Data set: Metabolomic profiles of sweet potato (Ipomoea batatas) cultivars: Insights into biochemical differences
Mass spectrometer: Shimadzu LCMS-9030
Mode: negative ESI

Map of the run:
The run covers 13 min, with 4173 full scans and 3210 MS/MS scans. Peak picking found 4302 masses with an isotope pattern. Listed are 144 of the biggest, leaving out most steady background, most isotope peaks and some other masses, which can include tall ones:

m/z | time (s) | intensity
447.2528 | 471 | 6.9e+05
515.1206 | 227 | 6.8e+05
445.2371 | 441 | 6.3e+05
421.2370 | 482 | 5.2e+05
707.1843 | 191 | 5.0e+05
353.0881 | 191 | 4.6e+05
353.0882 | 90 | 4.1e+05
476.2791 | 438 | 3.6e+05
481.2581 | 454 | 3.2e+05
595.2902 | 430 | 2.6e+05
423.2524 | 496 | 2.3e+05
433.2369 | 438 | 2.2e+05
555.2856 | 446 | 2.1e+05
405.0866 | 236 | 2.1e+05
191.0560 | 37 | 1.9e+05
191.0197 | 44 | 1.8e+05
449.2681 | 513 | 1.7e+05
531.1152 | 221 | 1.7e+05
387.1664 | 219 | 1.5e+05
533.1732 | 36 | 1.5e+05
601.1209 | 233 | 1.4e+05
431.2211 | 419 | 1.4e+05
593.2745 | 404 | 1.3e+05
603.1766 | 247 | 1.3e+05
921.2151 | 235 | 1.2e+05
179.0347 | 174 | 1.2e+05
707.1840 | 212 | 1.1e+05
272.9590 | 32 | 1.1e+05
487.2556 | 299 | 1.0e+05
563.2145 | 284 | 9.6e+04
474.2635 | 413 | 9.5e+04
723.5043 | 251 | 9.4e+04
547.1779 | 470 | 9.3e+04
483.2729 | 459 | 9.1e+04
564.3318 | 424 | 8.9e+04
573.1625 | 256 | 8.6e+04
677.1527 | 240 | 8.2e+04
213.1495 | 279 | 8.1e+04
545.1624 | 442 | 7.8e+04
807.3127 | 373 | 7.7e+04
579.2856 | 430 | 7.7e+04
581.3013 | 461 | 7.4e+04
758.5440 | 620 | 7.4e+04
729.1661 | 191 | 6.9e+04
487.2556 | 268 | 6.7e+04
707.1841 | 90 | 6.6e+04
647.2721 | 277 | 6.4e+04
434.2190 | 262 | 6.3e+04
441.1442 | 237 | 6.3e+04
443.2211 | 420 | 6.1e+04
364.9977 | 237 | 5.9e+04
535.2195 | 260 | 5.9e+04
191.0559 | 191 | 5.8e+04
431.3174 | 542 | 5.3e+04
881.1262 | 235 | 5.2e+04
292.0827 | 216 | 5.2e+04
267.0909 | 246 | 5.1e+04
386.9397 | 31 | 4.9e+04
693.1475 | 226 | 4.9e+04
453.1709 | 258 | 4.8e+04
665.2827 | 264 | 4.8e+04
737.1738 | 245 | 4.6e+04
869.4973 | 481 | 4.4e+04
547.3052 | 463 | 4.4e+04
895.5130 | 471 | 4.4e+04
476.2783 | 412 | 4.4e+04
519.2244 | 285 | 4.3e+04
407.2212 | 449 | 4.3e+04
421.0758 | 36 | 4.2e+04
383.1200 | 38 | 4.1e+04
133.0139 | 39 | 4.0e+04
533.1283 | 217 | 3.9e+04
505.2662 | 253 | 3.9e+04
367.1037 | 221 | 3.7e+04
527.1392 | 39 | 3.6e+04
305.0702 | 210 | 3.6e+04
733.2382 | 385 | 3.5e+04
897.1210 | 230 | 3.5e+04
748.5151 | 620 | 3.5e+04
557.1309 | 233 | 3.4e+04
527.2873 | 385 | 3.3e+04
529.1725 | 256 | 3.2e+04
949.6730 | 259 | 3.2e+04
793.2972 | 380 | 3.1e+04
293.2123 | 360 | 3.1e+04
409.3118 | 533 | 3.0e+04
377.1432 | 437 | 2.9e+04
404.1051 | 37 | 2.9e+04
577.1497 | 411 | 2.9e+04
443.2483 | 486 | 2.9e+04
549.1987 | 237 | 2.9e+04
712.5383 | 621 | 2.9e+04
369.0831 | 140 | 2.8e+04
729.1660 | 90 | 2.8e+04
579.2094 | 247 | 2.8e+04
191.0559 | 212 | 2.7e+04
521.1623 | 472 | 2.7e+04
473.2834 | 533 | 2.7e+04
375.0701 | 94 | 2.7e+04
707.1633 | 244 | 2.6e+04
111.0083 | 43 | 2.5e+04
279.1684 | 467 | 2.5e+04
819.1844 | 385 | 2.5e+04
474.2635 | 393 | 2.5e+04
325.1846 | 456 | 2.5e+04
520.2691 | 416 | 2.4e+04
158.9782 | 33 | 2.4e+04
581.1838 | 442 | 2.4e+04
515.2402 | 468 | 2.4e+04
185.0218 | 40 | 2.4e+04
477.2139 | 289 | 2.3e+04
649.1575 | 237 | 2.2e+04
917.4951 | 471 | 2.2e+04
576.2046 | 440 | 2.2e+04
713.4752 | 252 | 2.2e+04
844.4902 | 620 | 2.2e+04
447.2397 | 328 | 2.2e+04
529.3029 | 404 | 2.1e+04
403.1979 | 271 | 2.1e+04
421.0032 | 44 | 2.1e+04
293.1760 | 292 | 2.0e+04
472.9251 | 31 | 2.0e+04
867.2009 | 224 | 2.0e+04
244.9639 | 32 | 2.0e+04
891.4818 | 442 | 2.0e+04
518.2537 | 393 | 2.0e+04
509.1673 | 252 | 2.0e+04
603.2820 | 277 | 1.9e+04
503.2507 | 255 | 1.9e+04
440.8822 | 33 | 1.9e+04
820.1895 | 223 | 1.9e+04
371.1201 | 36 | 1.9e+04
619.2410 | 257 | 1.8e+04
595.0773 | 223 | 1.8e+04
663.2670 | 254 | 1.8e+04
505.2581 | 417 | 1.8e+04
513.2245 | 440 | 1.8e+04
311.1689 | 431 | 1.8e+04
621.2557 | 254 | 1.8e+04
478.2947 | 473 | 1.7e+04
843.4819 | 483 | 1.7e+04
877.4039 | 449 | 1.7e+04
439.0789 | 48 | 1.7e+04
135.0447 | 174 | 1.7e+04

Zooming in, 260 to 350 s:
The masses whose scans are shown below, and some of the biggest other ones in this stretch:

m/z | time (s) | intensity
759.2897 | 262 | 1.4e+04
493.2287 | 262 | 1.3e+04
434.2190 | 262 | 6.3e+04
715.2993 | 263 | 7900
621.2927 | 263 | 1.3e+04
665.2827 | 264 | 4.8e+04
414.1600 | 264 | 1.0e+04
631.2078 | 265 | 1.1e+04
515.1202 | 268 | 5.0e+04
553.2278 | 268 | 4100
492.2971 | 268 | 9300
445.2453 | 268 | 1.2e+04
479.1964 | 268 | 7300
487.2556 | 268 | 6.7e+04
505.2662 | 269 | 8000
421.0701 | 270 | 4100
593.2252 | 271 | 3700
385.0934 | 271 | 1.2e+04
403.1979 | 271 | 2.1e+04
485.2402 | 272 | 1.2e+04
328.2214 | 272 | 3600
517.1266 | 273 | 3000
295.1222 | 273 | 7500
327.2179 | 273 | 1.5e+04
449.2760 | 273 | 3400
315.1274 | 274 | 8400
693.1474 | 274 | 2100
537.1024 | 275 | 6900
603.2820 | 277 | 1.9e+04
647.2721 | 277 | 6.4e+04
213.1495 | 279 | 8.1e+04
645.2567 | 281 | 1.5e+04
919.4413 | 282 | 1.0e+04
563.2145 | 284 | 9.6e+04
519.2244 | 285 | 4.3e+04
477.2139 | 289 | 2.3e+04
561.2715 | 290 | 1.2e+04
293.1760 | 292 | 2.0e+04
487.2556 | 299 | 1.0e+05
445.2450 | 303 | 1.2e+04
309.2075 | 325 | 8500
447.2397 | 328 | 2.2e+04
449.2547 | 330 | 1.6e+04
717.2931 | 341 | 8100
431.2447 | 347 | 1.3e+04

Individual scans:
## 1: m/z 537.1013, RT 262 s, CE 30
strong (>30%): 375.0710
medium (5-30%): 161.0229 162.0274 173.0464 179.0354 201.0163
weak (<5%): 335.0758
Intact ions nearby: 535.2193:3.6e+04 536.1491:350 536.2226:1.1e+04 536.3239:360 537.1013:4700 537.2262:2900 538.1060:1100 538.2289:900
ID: Likely 3,4-di-O-caffeoylquinic acid, O=C(C=Cc1ccc(O)c(O)c1)OC1CC(O)(C(=O)O)CC(O)C1OC(=O)C=Cc1ccc(O)c(O)c1 (C25H24O12, [M+Na-2H]-). Class: Organooxygen compounds. This ion alone may not settle the call.
Peak formulas, by exact mass: m/z 201.0163 C9H6NaO4-; m/z 179.0354 C9H7O4- caffeate

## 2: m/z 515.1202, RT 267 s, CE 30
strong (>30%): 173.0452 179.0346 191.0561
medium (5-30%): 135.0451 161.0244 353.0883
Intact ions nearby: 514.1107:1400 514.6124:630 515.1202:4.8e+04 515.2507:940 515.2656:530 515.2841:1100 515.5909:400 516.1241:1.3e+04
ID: Likely 3,4-di-O-caffeoylquinic acid, O=C(C=Cc1ccc(O)c(O)c1)OC1CC(O)(C(=O)O)CC(O)C1OC(=O)C=Cc1ccc(O)c(O)c1 (C25H24O12, [M-H]-). Class: Organooxygen compounds.
Structure candidates for C25H24O12 [M-H]-, most likely first: 3,4-di-O-caffeoylquinic acid, O=C(C=Cc1ccc(O)c(O)c1)OC1CC(O)(C(=O)O)CC(O)C1OC(=O)C=Cc1ccc(O)c(O)c1, p=70%; Isochlorogenic acid A, O=C(C=Cc1ccc(O)c(O)c1)OC1CC(O)(C(=O)O)CC(OC(=O)C=Cc2ccc(O)c(O)c2)C1O, p=5%; other, p=25%
Peak formulas, by exact mass: m/z 353.0883 C16H17O9-; m/z 191.0561 C7H11O6- quinate; m/z 179.0346 C9H7O4- caffeate; m/z 173.0452 C7H9O5-; m/z 161.0244 C9H5O3-; m/z 135.0451 C8H7O2-

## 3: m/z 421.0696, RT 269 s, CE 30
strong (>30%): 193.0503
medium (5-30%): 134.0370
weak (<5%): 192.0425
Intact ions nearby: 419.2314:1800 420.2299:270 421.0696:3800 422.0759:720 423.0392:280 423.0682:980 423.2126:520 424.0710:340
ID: Ion formula C20H18ClO8-; adduct and structure open. This ion alone may not settle the call.
Peak formulas, by exact mass: m/z 193.0503 C10H9O4-

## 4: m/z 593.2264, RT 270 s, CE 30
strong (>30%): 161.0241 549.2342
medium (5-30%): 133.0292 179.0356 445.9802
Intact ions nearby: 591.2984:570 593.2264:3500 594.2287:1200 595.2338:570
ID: Mass differences fit CO2 to 549.2342. Tentative formulas, best first: C29H37O13- 0.32. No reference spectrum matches.

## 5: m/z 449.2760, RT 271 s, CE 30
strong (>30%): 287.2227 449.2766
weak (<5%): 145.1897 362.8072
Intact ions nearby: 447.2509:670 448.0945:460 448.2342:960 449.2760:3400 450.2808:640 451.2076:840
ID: Likely formula C22H42O9 ([M-H]-, ion C22H41O9-).
Structure candidates for C22H42O9 [M-H]-, most likely first: O=C(O)CCCCCCC(O)CCCCCCCCOC1OC(CO)C(O)C(O)C1O (in silico), p=10%; O=C(O)CCCCCCCC(O)CCCCCCCOC1OC(CO)C(O)C(O)C1O (in silico), p=3%; other, p=87%
Peak formulas, by exact mass: m/z 449.2766 C22H41O9- precursor; m/z 287.2227 C16H31O4-

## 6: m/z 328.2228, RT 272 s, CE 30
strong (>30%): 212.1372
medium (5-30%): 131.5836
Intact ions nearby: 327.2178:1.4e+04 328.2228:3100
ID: Ion formula probably C18H31O5-. The selected precursor is its M+1 isotope peak.

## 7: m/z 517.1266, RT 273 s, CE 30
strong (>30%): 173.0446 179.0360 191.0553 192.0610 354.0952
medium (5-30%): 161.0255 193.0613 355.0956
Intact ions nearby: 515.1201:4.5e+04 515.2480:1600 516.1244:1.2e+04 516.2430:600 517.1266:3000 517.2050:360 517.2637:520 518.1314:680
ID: [M-H]- of C25H24O12; best candidate, uncertain: 3,4-di-O-caffeoylquinic acid, O=C(C=Cc1ccc(O)c(O)c1)OC1CC(O)(C(=O)O)CC(O)C1OC(=O)C=Cc1ccc(O)c(O)c1. The selected precursor is its M+2 isotope peak.

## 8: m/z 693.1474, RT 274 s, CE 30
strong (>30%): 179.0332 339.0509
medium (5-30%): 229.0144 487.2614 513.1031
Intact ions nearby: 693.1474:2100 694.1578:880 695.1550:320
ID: Likely formula C34H30O16 ([M-H]-, ion C34H29O16-). This scan alone may not settle the call.
Peak formulas, by exact mass: m/z 513.1031 C25H21O12-; m/z 339.0509 C18H11O7-

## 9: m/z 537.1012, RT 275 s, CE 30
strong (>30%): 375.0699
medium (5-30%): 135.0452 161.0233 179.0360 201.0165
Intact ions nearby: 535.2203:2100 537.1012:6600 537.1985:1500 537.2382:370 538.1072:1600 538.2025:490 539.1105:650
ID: Ion formula probably C27H21O12-.
Peak formulas, by exact mass: m/z 375.0699 C18H15O9-; m/z 161.0233 C9H5O3-; m/z 135.0452 C8H7O2-

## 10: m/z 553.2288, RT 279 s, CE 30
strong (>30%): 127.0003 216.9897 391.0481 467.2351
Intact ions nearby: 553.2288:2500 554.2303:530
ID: Ion formula probably C27H37O12-. This ion alone may not settle the call. Some main peaks are unassigned, so the spectrum may be mixed.

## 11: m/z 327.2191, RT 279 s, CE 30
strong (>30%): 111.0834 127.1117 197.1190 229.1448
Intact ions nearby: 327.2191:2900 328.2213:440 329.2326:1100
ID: Tentatively the lipid FA 18:2;O3 (C18H32O5, [M-H]-). This scan alone may not settle the call.
Peak formulas, by exact mass: m/z 229.1448 C12H21O4- (C6H10O lost); m/z 197.1190 C11H17O3-; m/z 127.1117 C8H15O-

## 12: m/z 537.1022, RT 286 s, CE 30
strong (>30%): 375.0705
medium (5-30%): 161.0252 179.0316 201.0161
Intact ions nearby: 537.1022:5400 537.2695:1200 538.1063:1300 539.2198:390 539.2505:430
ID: Likely 3,4-di-O-caffeoylquinic acid, O=C(C=Cc1ccc(O)c(O)c1)OC1CC(O)(C(=O)O)CC(O)C1OC(=O)C=Cc1ccc(O)c(O)c1 (C25H24O12, [M+Na-2H]-). This ion alone may not settle the call.
Peak formulas, by exact mass: m/z 201.0161 C9H6NaO4-; m/z 179.0316 C7H8NaO4-; m/z 161.0252 C9H5O3-

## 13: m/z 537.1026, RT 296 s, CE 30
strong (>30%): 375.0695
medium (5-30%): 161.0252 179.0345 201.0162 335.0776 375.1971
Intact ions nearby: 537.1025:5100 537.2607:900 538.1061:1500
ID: Likely 3,4-di-O-caffeoylquinic acid, O=C(C=Cc1ccc(O)c(O)c1)OC1CC(O)(C(=O)O)CC(O)C1OC(=O)C=Cc1ccc(O)c(O)c1 (C25H24O12, [M+Na-2H]-). Class: Organooxygen compounds. This ion alone may not settle the call.
Peak formulas, by exact mass: m/z 335.0776 C16H15O8-; m/z 201.0162 C9H6NaO4-; m/z 179.0345 C9H7O4- caffeate; m/z 161.0252 C9H5O3-

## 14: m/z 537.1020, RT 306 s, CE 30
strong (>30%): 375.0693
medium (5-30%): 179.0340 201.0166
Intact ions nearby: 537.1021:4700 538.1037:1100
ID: Likely 3,4-di-O-caffeoylquinic acid, O=C(C=Cc1ccc(O)c(O)c1)OC1CC(O)(C(=O)O)CC(O)C1OC(=O)C=Cc1ccc(O)c(O)c1 (C25H24O12, [M+Na-2H]-). Class: Organooxygen compounds. This ion alone may not settle the call.
Peak formulas, by exact mass: m/z 201.0166 C9H6NaO4-; m/z 179.0340 C9H7O4- caffeate

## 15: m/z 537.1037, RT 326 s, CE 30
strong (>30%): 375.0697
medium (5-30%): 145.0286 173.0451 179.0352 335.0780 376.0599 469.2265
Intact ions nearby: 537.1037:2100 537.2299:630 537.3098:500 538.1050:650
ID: Likely 3,4-di-O-caffeoylquinic acid, O=C(C=Cc1ccc(O)c(O)c1)OC1CC(O)(C(=O)O)CC(O)C1OC(=O)C=Cc1ccc(O)c(O)c1 (C25H24O12, [M+Na-2H]-). This ion alone may not settle the call.
Peak formulas, by exact mass: m/z 335.0780 C16H15O8-; m/z 179.0352 C9H7O4- caffeate; m/z 173.0451 C7H9O5-; m/z 145.0286 C9H5O2-

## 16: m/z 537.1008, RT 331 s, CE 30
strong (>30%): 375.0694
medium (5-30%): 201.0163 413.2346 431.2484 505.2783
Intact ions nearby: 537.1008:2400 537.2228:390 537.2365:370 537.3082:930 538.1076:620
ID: Likely 3,4-di-O-caffeoylquinic acid, O=C(C=Cc1ccc(O)c(O)c1)OC1CC(O)(C(=O)O)CC(O)C1OC(=O)C=Cc1ccc(O)c(O)c1 (C25H24O12, [M+Na-2H]-). Class: Organooxygen compounds. This ion alone may not settle the call.
Peak formulas, by exact mass: m/z 201.0163 C9H6NaO4-

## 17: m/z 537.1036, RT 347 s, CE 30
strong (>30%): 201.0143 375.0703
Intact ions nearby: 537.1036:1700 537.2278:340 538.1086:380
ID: Likely 3,4-di-O-caffeoylquinic acid, O=C(C=Cc1ccc(O)c(O)c1)OC1CC(O)(C(=O)O)CC(O)C1OC(=O)C=Cc1ccc(O)c(O)c1 (C25H24O12, [M+Na-2H]-). Class: Organooxygen compounds. This ion alone may not settle the call.

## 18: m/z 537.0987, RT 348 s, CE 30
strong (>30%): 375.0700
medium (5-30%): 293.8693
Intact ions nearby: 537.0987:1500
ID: [M+Na-2H]- of C25H24O12; best candidate, uncertain: 3,4-di-O-caffeoylquinic acid, O=C(C=Cc1ccc(O)c(O)c1)OC1CC(O)(C(=O)O)CC(O)C1OC(=O)C=Cc1ccc(O)c(O)c1. This ion alone may not settle the call.

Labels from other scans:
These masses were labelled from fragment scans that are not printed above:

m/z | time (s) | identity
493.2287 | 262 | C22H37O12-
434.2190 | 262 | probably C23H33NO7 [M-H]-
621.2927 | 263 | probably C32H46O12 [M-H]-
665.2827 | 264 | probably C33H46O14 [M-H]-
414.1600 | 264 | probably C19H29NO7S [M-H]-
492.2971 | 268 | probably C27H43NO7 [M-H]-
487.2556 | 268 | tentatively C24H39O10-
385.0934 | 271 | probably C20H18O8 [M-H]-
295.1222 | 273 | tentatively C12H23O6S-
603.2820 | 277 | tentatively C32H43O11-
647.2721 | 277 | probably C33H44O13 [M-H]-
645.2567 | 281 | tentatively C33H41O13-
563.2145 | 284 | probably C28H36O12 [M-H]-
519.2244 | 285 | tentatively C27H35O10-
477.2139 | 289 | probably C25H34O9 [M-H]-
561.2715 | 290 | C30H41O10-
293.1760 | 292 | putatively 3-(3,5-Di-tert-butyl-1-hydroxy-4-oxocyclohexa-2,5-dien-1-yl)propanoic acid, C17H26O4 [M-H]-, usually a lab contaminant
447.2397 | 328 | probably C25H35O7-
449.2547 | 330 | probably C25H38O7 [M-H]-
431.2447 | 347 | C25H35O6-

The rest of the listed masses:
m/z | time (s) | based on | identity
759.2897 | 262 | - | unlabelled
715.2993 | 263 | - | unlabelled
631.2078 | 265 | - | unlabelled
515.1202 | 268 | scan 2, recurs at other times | likely 3,4-di-O-caffeoylquinic acid, C25H24O12 [M-H]- (perhaps background, or a peak's tail)
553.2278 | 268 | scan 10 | tentatively C27H37O12- (the spectrum may be mixed)
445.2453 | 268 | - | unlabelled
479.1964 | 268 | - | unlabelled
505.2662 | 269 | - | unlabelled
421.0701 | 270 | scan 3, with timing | probably [M+Cl]- of the molecule that gives 385.0934 (C20H18O8)
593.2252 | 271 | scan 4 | unlabelled
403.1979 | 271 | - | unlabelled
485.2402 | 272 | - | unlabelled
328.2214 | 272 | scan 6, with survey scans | probably an isotope peak of 327.2179
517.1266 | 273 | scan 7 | perhaps an isotope peak of C25H23O12-
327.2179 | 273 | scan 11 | tentatively FA 18:2;O3, C18H32O5 [M-H]-
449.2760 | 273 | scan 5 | probably C22H42O9 [M-H]-
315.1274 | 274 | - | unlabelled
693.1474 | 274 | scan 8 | probably C34H30O16 [M-H]-
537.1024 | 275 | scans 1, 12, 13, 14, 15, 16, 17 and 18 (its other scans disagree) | likely 3,4-di-O-caffeoylquinic acid, C25H24O12 [M+Na-2H]-
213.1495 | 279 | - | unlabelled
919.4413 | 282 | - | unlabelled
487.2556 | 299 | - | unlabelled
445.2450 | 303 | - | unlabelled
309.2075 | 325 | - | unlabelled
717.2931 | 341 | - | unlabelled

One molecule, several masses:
- At 271 s, 2 masses probably come from one molecule, C20H18O8: 385.0934 [M-H]- and 421.0701 [M+Cl]-.